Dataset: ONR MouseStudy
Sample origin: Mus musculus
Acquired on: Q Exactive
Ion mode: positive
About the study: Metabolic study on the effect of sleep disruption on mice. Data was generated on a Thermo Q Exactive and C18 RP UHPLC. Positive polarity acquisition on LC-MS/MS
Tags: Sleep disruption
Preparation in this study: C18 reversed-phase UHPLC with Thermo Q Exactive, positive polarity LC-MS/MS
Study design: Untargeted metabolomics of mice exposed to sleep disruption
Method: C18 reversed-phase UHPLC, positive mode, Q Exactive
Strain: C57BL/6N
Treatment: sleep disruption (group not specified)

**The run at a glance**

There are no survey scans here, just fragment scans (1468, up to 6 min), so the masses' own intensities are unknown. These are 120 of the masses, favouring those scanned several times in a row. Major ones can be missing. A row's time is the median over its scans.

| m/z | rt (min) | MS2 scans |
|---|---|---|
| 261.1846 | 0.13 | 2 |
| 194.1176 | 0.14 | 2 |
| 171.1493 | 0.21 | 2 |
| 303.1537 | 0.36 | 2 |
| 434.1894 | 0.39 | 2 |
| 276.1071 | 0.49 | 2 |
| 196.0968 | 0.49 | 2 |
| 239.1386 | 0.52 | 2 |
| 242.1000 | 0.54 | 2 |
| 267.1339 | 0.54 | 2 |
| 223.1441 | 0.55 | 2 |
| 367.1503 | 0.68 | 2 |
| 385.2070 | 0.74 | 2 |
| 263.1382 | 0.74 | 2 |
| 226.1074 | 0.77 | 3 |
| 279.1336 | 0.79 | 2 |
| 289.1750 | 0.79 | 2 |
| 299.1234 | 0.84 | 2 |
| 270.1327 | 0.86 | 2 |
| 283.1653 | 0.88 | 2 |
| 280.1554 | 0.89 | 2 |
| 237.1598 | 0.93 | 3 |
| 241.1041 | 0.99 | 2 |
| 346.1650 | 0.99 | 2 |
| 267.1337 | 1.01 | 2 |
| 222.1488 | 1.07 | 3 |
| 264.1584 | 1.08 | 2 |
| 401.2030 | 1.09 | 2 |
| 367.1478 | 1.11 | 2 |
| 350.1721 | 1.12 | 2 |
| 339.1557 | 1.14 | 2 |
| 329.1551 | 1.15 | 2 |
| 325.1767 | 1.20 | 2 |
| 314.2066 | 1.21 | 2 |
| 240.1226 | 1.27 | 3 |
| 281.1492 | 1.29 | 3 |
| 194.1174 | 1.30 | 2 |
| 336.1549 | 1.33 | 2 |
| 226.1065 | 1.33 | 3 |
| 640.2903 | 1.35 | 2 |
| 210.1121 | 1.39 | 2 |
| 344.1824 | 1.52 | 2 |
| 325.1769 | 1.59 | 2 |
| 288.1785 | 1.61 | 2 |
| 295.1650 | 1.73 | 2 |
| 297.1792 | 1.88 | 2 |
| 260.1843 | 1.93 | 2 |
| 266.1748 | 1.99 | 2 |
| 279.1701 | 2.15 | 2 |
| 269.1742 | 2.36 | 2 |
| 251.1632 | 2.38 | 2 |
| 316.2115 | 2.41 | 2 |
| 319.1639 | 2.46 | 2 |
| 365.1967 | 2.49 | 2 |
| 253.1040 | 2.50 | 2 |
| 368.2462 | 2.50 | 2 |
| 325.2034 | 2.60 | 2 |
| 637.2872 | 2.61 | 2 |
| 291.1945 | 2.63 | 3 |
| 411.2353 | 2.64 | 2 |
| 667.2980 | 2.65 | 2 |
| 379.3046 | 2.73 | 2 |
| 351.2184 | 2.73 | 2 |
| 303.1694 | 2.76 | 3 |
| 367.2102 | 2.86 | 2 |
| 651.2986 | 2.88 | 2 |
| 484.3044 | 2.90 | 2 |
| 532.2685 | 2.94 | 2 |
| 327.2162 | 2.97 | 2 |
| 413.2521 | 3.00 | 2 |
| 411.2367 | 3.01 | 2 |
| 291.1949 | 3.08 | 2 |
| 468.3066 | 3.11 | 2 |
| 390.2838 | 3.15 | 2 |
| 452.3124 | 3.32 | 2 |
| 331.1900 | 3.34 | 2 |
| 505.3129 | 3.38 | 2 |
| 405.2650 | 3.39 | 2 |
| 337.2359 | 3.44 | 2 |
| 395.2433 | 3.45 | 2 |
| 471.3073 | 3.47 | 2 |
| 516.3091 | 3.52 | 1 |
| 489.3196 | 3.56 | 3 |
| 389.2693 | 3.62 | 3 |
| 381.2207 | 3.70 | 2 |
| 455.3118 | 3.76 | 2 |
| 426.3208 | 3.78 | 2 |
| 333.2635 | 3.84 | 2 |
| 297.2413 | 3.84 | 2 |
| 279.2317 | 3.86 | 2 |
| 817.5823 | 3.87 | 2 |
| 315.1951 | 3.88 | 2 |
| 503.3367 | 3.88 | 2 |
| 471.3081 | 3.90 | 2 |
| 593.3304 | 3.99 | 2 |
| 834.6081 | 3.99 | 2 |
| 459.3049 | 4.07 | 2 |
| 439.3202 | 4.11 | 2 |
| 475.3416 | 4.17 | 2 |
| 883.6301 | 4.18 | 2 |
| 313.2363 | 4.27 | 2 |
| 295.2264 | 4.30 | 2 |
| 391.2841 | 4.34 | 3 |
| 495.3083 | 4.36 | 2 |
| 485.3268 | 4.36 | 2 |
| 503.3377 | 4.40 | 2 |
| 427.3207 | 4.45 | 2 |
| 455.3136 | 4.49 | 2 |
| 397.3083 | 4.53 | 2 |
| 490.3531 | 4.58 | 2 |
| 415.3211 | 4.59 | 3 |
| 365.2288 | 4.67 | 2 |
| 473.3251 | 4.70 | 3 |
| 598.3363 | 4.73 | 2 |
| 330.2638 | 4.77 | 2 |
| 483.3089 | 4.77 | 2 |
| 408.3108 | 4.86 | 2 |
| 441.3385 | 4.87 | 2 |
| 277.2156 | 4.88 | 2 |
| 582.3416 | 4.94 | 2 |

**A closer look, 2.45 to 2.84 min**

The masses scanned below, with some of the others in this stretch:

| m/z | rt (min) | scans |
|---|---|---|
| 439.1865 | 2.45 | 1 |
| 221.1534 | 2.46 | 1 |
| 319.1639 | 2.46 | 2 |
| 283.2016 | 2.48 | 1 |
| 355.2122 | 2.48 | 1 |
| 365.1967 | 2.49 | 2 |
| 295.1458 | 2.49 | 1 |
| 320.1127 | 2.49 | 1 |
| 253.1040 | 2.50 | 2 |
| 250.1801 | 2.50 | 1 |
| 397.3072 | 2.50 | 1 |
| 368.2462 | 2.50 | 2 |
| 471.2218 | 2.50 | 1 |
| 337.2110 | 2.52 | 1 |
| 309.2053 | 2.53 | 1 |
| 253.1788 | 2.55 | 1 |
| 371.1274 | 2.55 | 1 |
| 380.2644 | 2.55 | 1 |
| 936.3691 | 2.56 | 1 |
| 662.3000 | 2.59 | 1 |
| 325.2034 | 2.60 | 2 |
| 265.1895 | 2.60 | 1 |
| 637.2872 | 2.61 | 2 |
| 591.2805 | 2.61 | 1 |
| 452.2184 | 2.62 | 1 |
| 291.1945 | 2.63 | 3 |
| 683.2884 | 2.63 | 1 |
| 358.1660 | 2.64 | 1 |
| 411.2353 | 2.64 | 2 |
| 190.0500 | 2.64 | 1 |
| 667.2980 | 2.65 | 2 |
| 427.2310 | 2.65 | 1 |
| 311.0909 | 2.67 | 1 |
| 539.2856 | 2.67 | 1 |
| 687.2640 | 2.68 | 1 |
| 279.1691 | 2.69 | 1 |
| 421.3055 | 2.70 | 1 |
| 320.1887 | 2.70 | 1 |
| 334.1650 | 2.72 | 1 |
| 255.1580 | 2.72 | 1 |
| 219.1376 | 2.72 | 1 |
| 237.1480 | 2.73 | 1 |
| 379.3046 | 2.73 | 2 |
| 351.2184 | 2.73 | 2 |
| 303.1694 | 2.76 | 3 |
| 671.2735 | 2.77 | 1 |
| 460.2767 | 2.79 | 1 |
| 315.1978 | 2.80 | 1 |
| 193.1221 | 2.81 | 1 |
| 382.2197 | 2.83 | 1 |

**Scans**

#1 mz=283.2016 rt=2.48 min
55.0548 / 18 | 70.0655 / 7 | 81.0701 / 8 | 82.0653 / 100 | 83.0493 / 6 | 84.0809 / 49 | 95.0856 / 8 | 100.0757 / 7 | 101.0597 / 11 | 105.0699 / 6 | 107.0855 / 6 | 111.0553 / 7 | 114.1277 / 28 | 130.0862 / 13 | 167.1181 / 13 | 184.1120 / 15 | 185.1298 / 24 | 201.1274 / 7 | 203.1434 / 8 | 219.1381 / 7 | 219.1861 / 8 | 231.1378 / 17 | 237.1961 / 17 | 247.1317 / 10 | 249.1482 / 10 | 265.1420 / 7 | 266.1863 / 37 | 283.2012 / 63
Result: Tentative composition C15H27N2O3+.
Peak assignments:
- m/z 55.0548 C4H7+
- m/z 70.0655 C4H8N+
- m/z 81.0701 C6H9+
- m/z 82.0653 C5H8N+
- m/z 83.0493 C5H7O+
- m/z 84.0809 C5H10N+
- m/z 95.0856 C7H11+
- m/z 100.0757 C5H10NO+
- m/z 101.0597 C5H9O2+
- m/z 105.0699 C8H9+
- m/z 107.0855 C8H11+
- m/z 111.0553 C5H7N2O+
- m/z 114.1277 C7H16N+
- m/z 130.0862 C6H12NO2+
- m/z 167.1181 C9H15N2O+
- m/z 184.1120 C13H14N+
- m/z 201.1274 C14H17O+
- m/z 203.1434 C14H19O+
- m/z 219.1381 C14H19O2+
- m/z 219.1861 C14H23N2+
- m/z 237.1961 C14H25N2O+
- m/z 283.2012 C15H27N2O3+ precursor

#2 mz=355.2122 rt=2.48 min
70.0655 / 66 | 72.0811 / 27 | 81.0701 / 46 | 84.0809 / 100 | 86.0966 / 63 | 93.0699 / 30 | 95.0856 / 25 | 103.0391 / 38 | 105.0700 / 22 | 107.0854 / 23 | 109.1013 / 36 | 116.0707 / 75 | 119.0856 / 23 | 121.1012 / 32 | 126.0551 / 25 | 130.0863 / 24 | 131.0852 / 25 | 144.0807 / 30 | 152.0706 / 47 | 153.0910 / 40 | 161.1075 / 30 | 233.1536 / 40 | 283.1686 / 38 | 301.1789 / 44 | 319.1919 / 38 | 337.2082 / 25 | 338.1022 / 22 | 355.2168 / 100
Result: Precursor loses 2 H2O to 319.1919. Fragments with one fitting formula: 161.1075 C10H13N2+, 144.0807 C10H10N+, 131.0852 C10H11+, 130.0863 C6H12NO2+, 126.0551 C6H8NO2+, 119.0856 C9H11+, 116.0707 C5H10NO2+, 109.1013 C8H13+, 107.0854 C8H11+, 105.0700 C8H9+, 103.0391 C4H7O3+, 95.0856 C7H11+, 93.0699 C7H9+, 86.0966 C5H12N+, 84.0809 C5H10N+, 81.0701 C6H9+, 72.0811 C4H10N+, 70.0655 C4H8N+. Possible markers: 86.0966 (leucine or isoleucine immonium), 84.0809 (lysine or pipecolate immonium), 70.0655 (proline immonium). Candidate ion formulas, none certain: C20H27N4O2+ 0.43. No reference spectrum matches.

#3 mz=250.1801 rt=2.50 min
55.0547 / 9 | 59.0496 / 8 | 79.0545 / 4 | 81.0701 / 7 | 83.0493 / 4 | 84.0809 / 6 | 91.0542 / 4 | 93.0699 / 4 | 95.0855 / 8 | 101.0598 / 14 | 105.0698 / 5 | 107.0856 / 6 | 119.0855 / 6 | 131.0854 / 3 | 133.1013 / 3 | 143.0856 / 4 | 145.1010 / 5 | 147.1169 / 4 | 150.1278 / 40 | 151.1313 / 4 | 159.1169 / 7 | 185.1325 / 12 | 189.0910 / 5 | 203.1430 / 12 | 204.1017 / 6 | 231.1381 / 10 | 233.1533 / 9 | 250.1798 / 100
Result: Tentative composition C15H24NO2+.
Peak assignments:
- m/z 55.0547 C4H7+
- m/z 59.0496 C3H7O+
- m/z 79.0545 C6H7+
- m/z 81.0701 C6H9+
- m/z 83.0493 C5H7O+
- m/z 84.0809 C5H10N+
- m/z 91.0542 C7H7+
- m/z 93.0699 C7H9+
- m/z 95.0855 C7H11+
- m/z 101.0598 C5H9O2+
- m/z 105.0698 C8H9+
- m/z 107.0856 C8H11+
- m/z 119.0855 C9H11+
- m/z 131.0854 C10H11+
- m/z 145.1010 C11H13+
- m/z 147.1169 C11H15+
- m/z 150.1278 C10H16N+
- m/z 159.1169 C12H15+
- m/z 185.1325 C14H17+
- m/z 203.1430 C14H19O+
- m/z 233.1533 C15H21O2+
- m/z 250.1798 C15H24NO2+ precursor

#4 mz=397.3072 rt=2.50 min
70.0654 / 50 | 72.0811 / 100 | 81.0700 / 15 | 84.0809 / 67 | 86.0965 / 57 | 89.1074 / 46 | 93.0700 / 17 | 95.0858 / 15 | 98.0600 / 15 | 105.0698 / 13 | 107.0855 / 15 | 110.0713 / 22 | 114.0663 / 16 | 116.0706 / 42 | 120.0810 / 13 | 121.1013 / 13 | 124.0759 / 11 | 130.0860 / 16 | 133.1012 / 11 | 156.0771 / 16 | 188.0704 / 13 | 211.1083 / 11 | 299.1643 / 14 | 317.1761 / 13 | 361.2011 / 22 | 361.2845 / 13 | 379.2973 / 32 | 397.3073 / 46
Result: Tentative composition C22H41N2O4+.
Peak assignments:
- m/z 70.0654 C4H8N+
- m/z 72.0811 C4H10N+
- m/z 81.0700 C6H9+
- m/z 84.0809 C5H10N+
- m/z 86.0965 C5H12N+
- m/z 89.1074 C4H13N2+
- m/z 93.0700 C7H9+
- m/z 95.0858 C7H11+
- m/z 98.0600 C5H8NO+
- m/z 105.0698 C8H9+
- m/z 107.0855 C8H11+
- m/z 116.0706 C5H10NO2+
- m/z 120.0810 C8H10N+
- m/z 124.0759 C7H10NO+
- m/z 130.0860 C6H12NO2+
- m/z 188.0704 C11H10NO2+
- m/z 211.1083 C10H15N2O3+
- m/z 361.2845 C22H37N2O2+
- m/z 379.2973 C22H39N2O3+
- m/z 397.3073 C22H41N2O4+ precursor

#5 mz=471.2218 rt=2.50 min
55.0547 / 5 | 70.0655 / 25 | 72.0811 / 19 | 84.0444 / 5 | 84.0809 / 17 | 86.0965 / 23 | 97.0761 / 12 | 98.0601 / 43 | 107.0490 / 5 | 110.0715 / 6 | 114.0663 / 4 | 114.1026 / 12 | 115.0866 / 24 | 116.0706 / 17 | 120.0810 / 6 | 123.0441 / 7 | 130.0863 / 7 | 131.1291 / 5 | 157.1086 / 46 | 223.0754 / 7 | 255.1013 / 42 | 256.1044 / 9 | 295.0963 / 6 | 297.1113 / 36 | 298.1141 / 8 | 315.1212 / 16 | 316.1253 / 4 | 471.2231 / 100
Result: Fragments with one fitting formula: 131.1291 C5H15N4+, 130.0863 C6H12NO2+, 123.0441 C7H7O2+, 120.0810 C8H10N+, 116.0706 C5H10NO2+, 115.0866 C5H11N2O+, 98.0601 C5H8NO+, 97.0761 C5H9N2+, 86.0965 C5H12N+, 84.0809 C5H10N+, 84.0444 C4H6NO+, 72.0811 C4H10N+, 70.0655 C4H8N+, 55.0547 C4H7+. Possible markers: 86.0965 (leucine or isoleucine immonium), 84.0809 (lysine or pipecolate immonium), 70.0655 (proline immonium). Candidate ion formulas, none certain: C24H31N4O6+ 0.23. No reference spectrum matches.

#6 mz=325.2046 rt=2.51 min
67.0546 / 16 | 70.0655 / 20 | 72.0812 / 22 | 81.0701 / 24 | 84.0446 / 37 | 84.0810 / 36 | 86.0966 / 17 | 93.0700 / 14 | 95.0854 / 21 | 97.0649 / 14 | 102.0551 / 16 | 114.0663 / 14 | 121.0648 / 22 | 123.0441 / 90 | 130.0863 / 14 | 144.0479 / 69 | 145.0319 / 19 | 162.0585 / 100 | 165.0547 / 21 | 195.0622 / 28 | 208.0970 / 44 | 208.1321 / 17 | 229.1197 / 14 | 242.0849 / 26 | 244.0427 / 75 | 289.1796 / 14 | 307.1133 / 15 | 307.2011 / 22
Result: Fragments with one fitting formula: 123.0441 C7H7O2+, 102.0551 C4H8NO2+, 97.0649 C6H9O+, 95.0854 C7H11+, 93.0700 C7H9+, 86.0966 C5H12N+, 84.0810 C5H10N+, 84.0446 C4H6NO+, 81.0701 C6H9+, 72.0812 C4H10N+, 70.0655 C4H8N+, 67.0546 C5H7+. Possible markers: 86.0966 (leucine or isoleucine immonium), 84.0810 (lysine or pipecolate immonium), 84.0446 (glutamate or glutamine fragment). No formula scored well. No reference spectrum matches.

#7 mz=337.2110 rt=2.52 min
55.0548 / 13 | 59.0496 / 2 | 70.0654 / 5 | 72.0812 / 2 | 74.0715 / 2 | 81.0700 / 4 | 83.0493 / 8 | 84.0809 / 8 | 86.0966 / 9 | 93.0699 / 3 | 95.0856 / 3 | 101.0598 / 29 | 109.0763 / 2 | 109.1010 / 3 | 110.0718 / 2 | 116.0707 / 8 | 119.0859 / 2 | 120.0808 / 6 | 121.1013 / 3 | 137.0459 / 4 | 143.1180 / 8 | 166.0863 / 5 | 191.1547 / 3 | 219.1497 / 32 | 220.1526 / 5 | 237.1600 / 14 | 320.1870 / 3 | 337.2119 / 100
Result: Tentative composition C18H29N2O4+. A better scan would help confirm this.
Peak assignments:
- m/z 55.0548 C4H7+
- m/z 59.0496 C3H7O+
- m/z 70.0654 C4H8N+
- m/z 72.0812 C4H10N+
- m/z 81.0700 C6H9+
- m/z 83.0493 C5H7O+
- m/z 84.0809 C5H10N+
- m/z 86.0966 C5H12N+
- m/z 93.0699 C7H9+
- m/z 95.0856 C7H11+
- m/z 101.0598 C5H9O2+
- m/z 109.0763 C6H9N2+
- m/z 109.1010 C8H13+
- m/z 116.0707 C5H10NO2+
- m/z 119.0859 C9H11+
- m/z 120.0808 C8H10N+
- m/z 143.1180 C7H15N2O+
- m/z 166.0863 C9H12NO2+
- m/z 191.1547 C12H19N2+
- m/z 219.1497 C13H19N2O+
- m/z 237.1600 C13H21N2O2+
- m/z 320.1870 C18H26NO4+
- m/z 337.2119 C18H29N2O4+ precursor

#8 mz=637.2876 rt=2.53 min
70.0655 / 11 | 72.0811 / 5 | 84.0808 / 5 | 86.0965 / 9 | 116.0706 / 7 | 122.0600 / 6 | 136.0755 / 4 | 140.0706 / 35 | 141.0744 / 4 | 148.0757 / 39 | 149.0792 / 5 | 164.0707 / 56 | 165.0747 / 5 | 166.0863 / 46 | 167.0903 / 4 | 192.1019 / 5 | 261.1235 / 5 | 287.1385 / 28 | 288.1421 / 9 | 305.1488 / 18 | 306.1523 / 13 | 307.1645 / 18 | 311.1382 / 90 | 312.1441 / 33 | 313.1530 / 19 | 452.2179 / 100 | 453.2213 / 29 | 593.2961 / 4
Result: Tentative composition C33H41N4O9+.
Peak assignments:
- m/z 70.0655 C4H8N+
- m/z 72.0811 C4H10N+
- m/z 84.0808 C5H10N+
- m/z 86.0965 C5H12N+
- m/z 116.0706 C5H10NO2+
- m/z 122.0600 C7H8NO+
- m/z 140.0706 C7H10NO2+
- m/z 148.0757 C9H10NO+
- m/z 164.0707 C9H10NO2+
- m/z 166.0863 C9H12NO2+
- m/z 192.1019 C11H14NO2+
- m/z 261.1235 C14H17N2O3+
- m/z 287.1385 C16H19N2O3+
- m/z 305.1488 C16H21N2O4+
- m/z 307.1645 C16H23N2O4+
- m/z 311.1382 C18H19N2O3+
- m/z 313.1530 C18H21N2O3+
- m/z 452.2179 C25H30N3O5+
- m/z 593.2961 C32H41N4O7+

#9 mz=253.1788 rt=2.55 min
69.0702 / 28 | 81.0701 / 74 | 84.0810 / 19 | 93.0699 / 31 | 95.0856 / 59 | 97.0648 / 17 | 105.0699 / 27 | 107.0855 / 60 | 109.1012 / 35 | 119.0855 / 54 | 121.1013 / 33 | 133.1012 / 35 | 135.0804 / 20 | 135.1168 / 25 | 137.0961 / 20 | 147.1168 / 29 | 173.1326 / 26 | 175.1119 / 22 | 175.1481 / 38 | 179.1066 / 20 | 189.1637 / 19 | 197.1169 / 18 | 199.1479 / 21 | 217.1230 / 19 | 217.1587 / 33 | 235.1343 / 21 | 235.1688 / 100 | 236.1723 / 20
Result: Precursor loses H2O to 235.1688, 2 H2O to 217.1587, 3 H2O to 199.1479, CH2O2 + H2O to 189.1637. Fragments with one fitting formula: 147.1168 C11H15+, 135.1168 C10H15+, 119.0855 C9H11+, 109.1012 C8H13+, 107.0855 C8H11+, 105.0699 C8H9+, 97.0648 C6H9O+, 95.0856 C7H11+, 93.0699 C7H9+, 81.0701 C6H9+, 69.0702 C5H9+. No formula scored well. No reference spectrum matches.

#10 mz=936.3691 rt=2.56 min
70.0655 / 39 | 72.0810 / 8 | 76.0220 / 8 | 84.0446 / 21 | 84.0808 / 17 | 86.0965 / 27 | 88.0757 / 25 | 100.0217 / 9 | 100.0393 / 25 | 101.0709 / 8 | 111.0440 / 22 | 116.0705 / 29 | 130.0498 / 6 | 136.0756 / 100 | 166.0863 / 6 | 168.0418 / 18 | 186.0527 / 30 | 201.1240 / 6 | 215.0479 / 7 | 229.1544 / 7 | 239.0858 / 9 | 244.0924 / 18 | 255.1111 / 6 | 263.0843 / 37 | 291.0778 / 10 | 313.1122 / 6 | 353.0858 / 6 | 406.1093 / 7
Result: Fragments with one fitting formula: 130.0498 C5H8NO3+, 116.0705 C5H10NO2+, 101.0709 C4H9N2O+, 100.0393 C4H6NO2+, 88.0757 C4H10NO+, 86.0965 C5H12N+, 84.0808 C5H10N+, 84.0446 C4H6NO+, 72.0810 C4H10N+, 70.0655 C4H8N+. Possible markers: 86.0965 (leucine or isoleucine immonium), 84.0808 (lysine or pipecolate immonium), 84.0446 (glutamate or glutamine fragment). No formula scored well. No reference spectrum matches.

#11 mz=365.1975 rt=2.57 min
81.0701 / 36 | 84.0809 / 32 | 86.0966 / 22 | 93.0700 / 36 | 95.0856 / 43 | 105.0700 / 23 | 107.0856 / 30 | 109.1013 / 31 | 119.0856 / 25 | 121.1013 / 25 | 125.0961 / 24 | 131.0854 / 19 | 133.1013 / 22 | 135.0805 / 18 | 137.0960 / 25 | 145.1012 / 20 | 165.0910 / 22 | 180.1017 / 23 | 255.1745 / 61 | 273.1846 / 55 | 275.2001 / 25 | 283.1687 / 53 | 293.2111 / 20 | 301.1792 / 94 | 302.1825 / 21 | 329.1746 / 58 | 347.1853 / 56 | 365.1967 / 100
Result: Candidate ion formulas, none certain: C21H25N4O2+ 0.57. Top candidate: [M+H]+ of C21H24N4O2. If C21H25N4O2+: fragment formulas: 347.1853 C21H23N4O+, 329.1746 C21H21N4+, 283.1687 C19H23O2+, 255.1745 C18H23O+, 180.1017 C10H14NO2+, 165.0910 C10H13O2+, 145.1012 C11H13+, 137.0960 C9H13O+, 135.0805 C9H11O+, 131.0854 C10H11+, 125.0961 C8H13O+, 119.0856 C9H11+, 109.1013 C8H13+, 107.0856 C8H11+, 105.0700 C8H9+, 95.0856 C7H11+, 93.0700 C7H9+, 86.0966 C5H12N+, 84.0809 C5H10N+, 81.0701 C6H9+. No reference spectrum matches.

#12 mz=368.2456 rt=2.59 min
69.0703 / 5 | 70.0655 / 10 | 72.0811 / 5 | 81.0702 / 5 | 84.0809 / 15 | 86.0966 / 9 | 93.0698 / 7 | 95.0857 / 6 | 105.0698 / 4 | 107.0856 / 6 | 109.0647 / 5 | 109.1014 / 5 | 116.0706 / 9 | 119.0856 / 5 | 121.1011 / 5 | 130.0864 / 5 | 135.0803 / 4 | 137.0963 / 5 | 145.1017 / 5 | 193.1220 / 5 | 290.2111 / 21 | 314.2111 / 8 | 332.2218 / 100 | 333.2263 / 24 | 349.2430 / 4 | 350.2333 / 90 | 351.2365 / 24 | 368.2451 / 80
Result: C20H34NO5+; most likely C20H33NO5 as [M+H]+. No structure assigned.
Peak assignments:
- m/z 69.0703 C5H9+
- m/z 70.0655 C4H8N+
- m/z 72.0811 C4H10N+
- m/z 81.0702 C6H9+
- m/z 84.0809 C5H10N+
- m/z 86.0966 C5H12N+
- m/z 93.0698 C7H9+
- m/z 95.0857 C7H11+
- m/z 105.0698 C8H9+
- m/z 107.0856 C8H11+
- m/z 109.0647 C7H9O+
- m/z 109.1014 C8H13+
- m/z 116.0706 C5H10NO2+
- m/z 119.0856 C9H11+
- m/z 130.0864 C6H12NO2+
- m/z 135.0803 C9H11O+
- m/z 137.0963 C9H13O+
- m/z 145.1017 C11H13+
- m/z 193.1220 C12H17O2+
- m/z 290.2111 C18H28NO2+
- m/z 314.2111 C20H28NO2+
- m/z 332.2218 C20H30NO3+
- m/z 350.2333 C20H32NO4+
- m/z 368.2451 C20H34NO5+ precursor

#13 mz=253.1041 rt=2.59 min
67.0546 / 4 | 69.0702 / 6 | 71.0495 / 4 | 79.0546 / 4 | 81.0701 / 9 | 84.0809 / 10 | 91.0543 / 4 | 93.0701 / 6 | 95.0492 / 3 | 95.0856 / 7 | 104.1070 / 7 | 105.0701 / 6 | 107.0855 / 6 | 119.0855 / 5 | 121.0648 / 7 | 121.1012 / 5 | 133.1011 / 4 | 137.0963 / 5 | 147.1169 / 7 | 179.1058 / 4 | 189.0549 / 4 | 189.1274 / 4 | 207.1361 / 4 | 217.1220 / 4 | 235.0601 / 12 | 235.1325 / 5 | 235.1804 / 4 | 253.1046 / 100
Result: Fragments with one fitting formula: 137.0963 C9H13O+, 107.0855 C8H11+, 104.1070 C5H14NO+, 95.0856 C7H11+, 95.0492 C6H7O+, 93.0701 C7H9+, 91.0543 C7H7+, 84.0809 C5H10N+, 81.0701 C6H9+, 79.0546 C6H7+, 71.0495 C4H7O+, 69.0702 C5H9+, 67.0546 C5H7+. Possible markers: 104.1070 (choline), 91.0543 (benzyl or tropylium), 84.0809 (lysine or pipecolate immonium). No formula scored well. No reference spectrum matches.

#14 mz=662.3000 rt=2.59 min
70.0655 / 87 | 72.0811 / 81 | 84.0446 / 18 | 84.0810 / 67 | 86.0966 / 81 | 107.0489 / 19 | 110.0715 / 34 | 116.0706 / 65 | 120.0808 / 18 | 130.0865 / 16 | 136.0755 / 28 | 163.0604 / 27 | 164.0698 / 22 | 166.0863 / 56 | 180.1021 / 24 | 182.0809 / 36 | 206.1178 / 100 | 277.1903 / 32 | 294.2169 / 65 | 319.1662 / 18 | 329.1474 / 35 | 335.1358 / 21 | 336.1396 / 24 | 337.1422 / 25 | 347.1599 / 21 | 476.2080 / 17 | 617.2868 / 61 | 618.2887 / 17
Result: Fragments with one fitting formula: 130.0865 C6H12NO2+, 120.0808 C8H10N+, 116.0706 C5H10NO2+, 86.0966 C5H12N+, 84.0810 C5H10N+, 84.0446 C4H6NO+, 72.0811 C4H10N+, 70.0655 C4H8N+. Possible markers: 120.0808 (phenylalanine immonium), 86.0966 (leucine or isoleucine immonium), 84.0810 (lysine or pipecolate immonium). No formula scored well. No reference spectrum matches.

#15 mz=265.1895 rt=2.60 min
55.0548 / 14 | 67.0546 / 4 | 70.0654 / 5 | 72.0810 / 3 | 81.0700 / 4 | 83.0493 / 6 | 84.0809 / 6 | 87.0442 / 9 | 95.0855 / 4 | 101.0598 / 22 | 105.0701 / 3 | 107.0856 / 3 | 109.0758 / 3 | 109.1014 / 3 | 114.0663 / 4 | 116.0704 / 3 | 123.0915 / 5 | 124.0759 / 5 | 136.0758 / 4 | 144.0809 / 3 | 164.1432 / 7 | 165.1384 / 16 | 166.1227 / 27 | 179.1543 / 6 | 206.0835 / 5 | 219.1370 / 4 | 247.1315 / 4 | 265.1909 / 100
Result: Tentative composition C15H25N2O2+.
Peak assignments:
- m/z 55.0548 C4H7+
- m/z 67.0546 C5H7+
- m/z 70.0654 C4H8N+
- m/z 72.0810 C4H10N+
- m/z 81.0700 C6H9+
- m/z 83.0493 C5H7O+
- m/z 84.0809 C5H10N+
- m/z 87.0442 C4H7O2+
- m/z 95.0855 C7H11+
- m/z 101.0598 C5H9O2+
- m/z 105.0701 C8H9+
- m/z 107.0856 C8H11+
- m/z 109.0758 C6H9N2+
- m/z 109.1014 C8H13+
- m/z 116.0704 C5H10NO2+
- m/z 123.0915 C7H11N2+
- m/z 124.0759 C7H10NO+
- m/z 136.0758 C8H10NO+
- m/z 144.0809 C10H10N+
- m/z 164.1432 C11H18N+
- m/z 165.1384 C10H17N2+
- m/z 166.1227 C10H16NO+
- m/z 179.1543 C11H19N2+
- m/z 219.1370 C14H19O2+
- m/z 265.1909 C15H25N2O2+ precursor

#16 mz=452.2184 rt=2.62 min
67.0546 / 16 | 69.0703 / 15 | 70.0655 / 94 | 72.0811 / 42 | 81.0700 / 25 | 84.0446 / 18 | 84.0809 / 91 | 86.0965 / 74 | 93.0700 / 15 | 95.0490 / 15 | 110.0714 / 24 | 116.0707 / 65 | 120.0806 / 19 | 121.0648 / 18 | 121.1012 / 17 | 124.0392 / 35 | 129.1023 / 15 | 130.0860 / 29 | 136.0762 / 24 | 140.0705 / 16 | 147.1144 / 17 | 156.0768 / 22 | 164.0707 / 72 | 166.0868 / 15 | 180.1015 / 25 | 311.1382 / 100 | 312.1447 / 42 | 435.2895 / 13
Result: Fragments with one fitting formula: 166.0868 C9H12NO2+, 136.0762 C8H10NO+, 129.1023 C6H13N2O+, 120.0806 C8H10N+, 116.0707 C5H10NO2+, 93.0700 C7H9+, 86.0965 C5H12N+, 84.0809 C5H10N+, 84.0446 C4H6NO+, 81.0700 C6H9+, 72.0811 C4H10N+, 70.0655 C4H8N+, 69.0703 C5H9+, 67.0546 C5H7+. Possible markers: 136.0762 (tyrosine immonium), 120.0806 (phenylalanine immonium), 86.0965 (leucine or isoleucine immonium). Candidate ion formulas, none certain: C25H30N3O5+ 0.24. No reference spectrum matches.

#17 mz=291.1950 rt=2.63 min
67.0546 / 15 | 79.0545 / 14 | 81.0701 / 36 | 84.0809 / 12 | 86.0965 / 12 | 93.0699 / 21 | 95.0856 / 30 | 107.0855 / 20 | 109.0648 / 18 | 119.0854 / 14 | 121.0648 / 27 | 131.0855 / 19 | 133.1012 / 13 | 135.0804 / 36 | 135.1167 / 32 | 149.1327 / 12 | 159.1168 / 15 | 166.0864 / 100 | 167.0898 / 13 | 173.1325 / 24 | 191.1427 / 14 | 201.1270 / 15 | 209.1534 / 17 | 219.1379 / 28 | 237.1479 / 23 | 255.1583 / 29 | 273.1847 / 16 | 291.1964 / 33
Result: Precursor loses H2O to 273.1847. Fragments with one fitting formula: 173.1325 C13H17+, 159.1168 C12H15+, 149.1327 C11H17+, 135.1167 C10H15+, 131.0855 C10H11+, 119.0854 C9H11+, 107.0855 C8H11+, 95.0856 C7H11+, 93.0699 C7H9+, 86.0965 C5H12N+, 84.0809 C5H10N+, 81.0701 C6H9+, 79.0545 C6H7+, 67.0546 C5H7+. No formula scored well. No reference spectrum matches.

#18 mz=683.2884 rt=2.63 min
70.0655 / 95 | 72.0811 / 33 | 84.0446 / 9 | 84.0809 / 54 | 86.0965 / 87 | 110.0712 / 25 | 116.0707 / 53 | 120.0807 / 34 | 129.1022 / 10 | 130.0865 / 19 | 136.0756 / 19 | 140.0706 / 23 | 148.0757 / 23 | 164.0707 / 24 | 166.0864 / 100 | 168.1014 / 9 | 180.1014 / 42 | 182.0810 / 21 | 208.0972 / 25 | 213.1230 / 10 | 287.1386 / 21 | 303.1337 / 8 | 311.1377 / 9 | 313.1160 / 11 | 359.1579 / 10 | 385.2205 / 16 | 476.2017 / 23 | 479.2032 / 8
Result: Fragments with one fitting formula: 130.0865 C6H12NO2+, 120.0807 C8H10N+, 116.0707 C5H10NO2+, 110.0712 C5H8N3+, 86.0965 C5H12N+, 84.0809 C5H10N+, 84.0446 C4H6NO+, 72.0811 C4H10N+, 70.0655 C4H8N+. Possible markers: 120.0807 (phenylalanine immonium), 110.0712 (histidine immonium), 86.0965 (leucine or isoleucine immonium). No formula scored well. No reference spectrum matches.

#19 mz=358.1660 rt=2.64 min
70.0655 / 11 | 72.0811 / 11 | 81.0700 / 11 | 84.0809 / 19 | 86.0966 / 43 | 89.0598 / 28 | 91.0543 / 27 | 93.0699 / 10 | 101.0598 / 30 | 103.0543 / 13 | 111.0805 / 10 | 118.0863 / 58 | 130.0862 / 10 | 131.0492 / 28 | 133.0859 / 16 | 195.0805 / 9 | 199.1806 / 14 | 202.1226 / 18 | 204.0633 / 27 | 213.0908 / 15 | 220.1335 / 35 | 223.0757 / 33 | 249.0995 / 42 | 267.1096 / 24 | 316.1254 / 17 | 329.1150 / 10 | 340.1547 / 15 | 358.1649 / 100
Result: Tentative composition C20H24NO5+. This ion alone may not settle the call.
Peak assignments:
- m/z 70.0655 C4H8N+
- m/z 72.0811 C4H10N+
- m/z 81.0700 C6H9+
- m/z 84.0809 C5H10N+
- m/z 86.0966 C5H12N+
- m/z 91.0543 C7H7+
- m/z 93.0699 C7H9+
- m/z 101.0598 C5H9O2+
- m/z 103.0543 C8H7+
- m/z 111.0805 C7H11O+
- m/z 118.0863 C5H12NO2+
- m/z 130.0862 C6H12NO2+
- m/z 131.0492 C9H7O+
- m/z 195.0805 C14H11O+
- m/z 202.1226 C13H16NO+
- m/z 213.0908 C14H13O2+
- m/z 220.1335 C13H18NO2+
- m/z 223.0757 C15H11O2+
- m/z 249.0995 C13H15NO4+•
- m/z 267.1096 C13H17NO5+•
- m/z 340.1547 C20H22NO4+
- m/z 358.1649 C20H24NO5+ precursor

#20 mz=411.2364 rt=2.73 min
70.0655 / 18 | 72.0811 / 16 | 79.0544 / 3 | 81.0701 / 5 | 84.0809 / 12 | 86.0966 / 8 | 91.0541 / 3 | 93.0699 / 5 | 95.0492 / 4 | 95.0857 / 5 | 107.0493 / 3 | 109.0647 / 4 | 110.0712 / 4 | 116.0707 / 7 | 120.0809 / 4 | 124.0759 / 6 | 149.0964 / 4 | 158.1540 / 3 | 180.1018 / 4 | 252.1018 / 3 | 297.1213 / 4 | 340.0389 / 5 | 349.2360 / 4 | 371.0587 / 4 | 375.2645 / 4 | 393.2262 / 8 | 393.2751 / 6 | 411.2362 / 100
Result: Precursor loses H2O to 393.2262. Fragments with one fitting formula: 158.1540 C9H20NO+, 149.0964 C10H13O+, 124.0759 C7H10NO+, 120.0809 C8H10N+, 116.0707 C5H10NO2+, 110.0712 C5H8N3+, 107.0493 C7H7O+, 95.0857 C7H11+, 95.0492 C6H7O+, 93.0699 C7H9+, 91.0541 C7H7+, 86.0966 C5H12N+, 84.0809 C5H10N+, 81.0701 C6H9+, 79.0544 C6H7+, 72.0811 C4H10N+, 70.0655 C4H8N+. Possible markers: 120.0809 (phenylalanine immonium), 110.0712 (histidine immonium), 91.0541 (benzyl or tropylium). No formula scored well. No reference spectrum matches.

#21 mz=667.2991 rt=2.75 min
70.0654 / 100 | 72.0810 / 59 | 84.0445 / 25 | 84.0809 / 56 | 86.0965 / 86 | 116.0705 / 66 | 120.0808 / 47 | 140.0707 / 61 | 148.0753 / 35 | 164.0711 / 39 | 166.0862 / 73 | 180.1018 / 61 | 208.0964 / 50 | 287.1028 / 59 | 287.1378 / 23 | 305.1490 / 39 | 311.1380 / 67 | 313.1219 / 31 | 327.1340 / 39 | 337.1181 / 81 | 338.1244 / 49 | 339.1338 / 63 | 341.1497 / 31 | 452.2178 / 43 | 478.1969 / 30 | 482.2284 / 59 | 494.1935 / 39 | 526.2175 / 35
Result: Tentative composition C34H43N4O10+. A better scan would help confirm this.
Peak assignments:
- m/z 70.0654 C4H8N+
- m/z 72.0810 C4H10N+
- m/z 84.0445 C4H6NO+
- m/z 84.0809 C5H10N+
- m/z 86.0965 C5H12N+
- m/z 116.0705 C5H10NO2+
- m/z 120.0808 C8H10N+
- m/z 140.0707 C7H10NO2+
- m/z 148.0753 C9H10NO+
- m/z 164.0711 C9H10NO2+
- m/z 166.0862 C9H12NO2+
- m/z 180.1018 C10H14NO2+
- m/z 208.0964 C11H14NO3+
- m/z 287.1028 C15H15N2O4+
- m/z 287.1378 C16H19N2O3+
- m/z 305.1490 C16H21N2O4+
- m/z 311.1380 C18H19N2O3+
- m/z 313.1219 C22H17O2+
- m/z 327.1340 C18H19N2O4+
- m/z 337.1181 C19H17N2O4+
- m/z 338.1244 C16H20NO7+
- m/z 339.1338 C19H19N2O4+
- m/z 341.1497 C19H21N2O4+
- m/z 452.2178 C25H30N3O5+
- m/z 478.1969 C26H28N3O6+
- m/z 482.2284 C26H32N3O6+
- m/z 526.2175 C27H32N3O8+
Ranked candidates for C34H42N4O10 [M+H]+:
- Cc1c(C=O)[nH]c(Cc2[nH]c3c(c2C)C(=O)C(C(=O)O)C3c2[nH]c(CC3NC(=O)C(C(O)CO)C3C)c(C)c2CCC(=O)O)c1CCO (in silico), p=0.07
- COC(=O)C1C(=O)C2=C(C)C(CC3NC(=O)C(C)=C3CCO)=NC2C1c1[nH]c(CC2NC(=O)C(C(O)CO)=C2C)c(C)c1CCC(=O)O, p=0.03
- other, p=0.90

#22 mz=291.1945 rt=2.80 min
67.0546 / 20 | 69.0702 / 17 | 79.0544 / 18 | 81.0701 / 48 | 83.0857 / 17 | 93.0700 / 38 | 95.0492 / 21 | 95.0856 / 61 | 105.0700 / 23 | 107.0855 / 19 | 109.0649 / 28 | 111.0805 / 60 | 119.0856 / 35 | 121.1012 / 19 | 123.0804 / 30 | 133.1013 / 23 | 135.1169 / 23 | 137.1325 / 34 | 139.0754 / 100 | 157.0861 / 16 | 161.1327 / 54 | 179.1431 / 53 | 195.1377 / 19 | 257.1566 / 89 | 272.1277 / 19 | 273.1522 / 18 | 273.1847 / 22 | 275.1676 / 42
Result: Precursor loses H2O to 273.1847. Fragments with one fitting formula: 161.1327 C12H17+, 157.0861 C8H13O3+, 137.1325 C10H17+, 135.1169 C10H15+, 119.0856 C9H11+, 111.0805 C7H11O+, 109.0649 C7H9O+, 107.0855 C8H11+, 105.0700 C8H9+, 95.0856 C7H11+, 95.0492 C6H7O+, 93.0700 C7H9+, 83.0857 C6H11+, 81.0701 C6H9+, 79.0544 C6H7+, 69.0702 C5H9+, 67.0546 C5H7+. No formula scored well. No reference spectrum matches.

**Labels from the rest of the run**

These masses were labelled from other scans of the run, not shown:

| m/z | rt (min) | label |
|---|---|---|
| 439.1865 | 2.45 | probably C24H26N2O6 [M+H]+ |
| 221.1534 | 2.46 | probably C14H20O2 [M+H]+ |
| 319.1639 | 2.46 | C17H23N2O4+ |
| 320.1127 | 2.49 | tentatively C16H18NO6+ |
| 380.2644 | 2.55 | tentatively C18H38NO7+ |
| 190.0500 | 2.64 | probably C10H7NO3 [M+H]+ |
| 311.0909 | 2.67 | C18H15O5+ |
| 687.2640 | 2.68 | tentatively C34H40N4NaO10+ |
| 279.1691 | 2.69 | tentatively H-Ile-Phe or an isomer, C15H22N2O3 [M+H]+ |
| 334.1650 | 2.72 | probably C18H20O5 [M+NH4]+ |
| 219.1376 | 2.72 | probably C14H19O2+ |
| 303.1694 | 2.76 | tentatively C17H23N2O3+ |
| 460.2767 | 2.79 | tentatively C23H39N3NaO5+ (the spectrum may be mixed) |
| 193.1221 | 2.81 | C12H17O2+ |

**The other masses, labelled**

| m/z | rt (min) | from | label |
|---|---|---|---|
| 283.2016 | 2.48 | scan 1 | tentatively C15H27N2O3+ |
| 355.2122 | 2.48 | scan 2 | unlabelled |
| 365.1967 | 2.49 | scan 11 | unlabelled |
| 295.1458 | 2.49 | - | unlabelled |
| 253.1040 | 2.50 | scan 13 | unlabelled |
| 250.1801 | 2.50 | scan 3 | tentatively C15H24NO2+ |
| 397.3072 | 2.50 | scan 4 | tentatively C22H41N2O4+ |
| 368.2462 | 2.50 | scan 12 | probably C20H33NO5 [M+H]+ |
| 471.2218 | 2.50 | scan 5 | unlabelled |
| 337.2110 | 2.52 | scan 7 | tentatively C18H29N2O4+ |
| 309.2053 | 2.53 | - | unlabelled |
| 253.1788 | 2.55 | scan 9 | unlabelled |
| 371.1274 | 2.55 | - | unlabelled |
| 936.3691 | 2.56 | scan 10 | unlabelled |
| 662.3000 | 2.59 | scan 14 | unlabelled |
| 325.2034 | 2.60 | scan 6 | unlabelled |
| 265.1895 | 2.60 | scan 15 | tentatively C15H25N2O2+ |
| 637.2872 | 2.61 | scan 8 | tentatively C33H41N4O9+ |
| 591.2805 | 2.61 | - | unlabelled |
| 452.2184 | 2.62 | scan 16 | unlabelled |
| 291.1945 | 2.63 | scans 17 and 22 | unlabelled |
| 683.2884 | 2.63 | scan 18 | unlabelled |
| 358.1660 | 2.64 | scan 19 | tentatively C20H24NO5+ |
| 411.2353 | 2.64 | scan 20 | unlabelled |
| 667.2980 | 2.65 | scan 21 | tentatively C34H43N4O10+ |
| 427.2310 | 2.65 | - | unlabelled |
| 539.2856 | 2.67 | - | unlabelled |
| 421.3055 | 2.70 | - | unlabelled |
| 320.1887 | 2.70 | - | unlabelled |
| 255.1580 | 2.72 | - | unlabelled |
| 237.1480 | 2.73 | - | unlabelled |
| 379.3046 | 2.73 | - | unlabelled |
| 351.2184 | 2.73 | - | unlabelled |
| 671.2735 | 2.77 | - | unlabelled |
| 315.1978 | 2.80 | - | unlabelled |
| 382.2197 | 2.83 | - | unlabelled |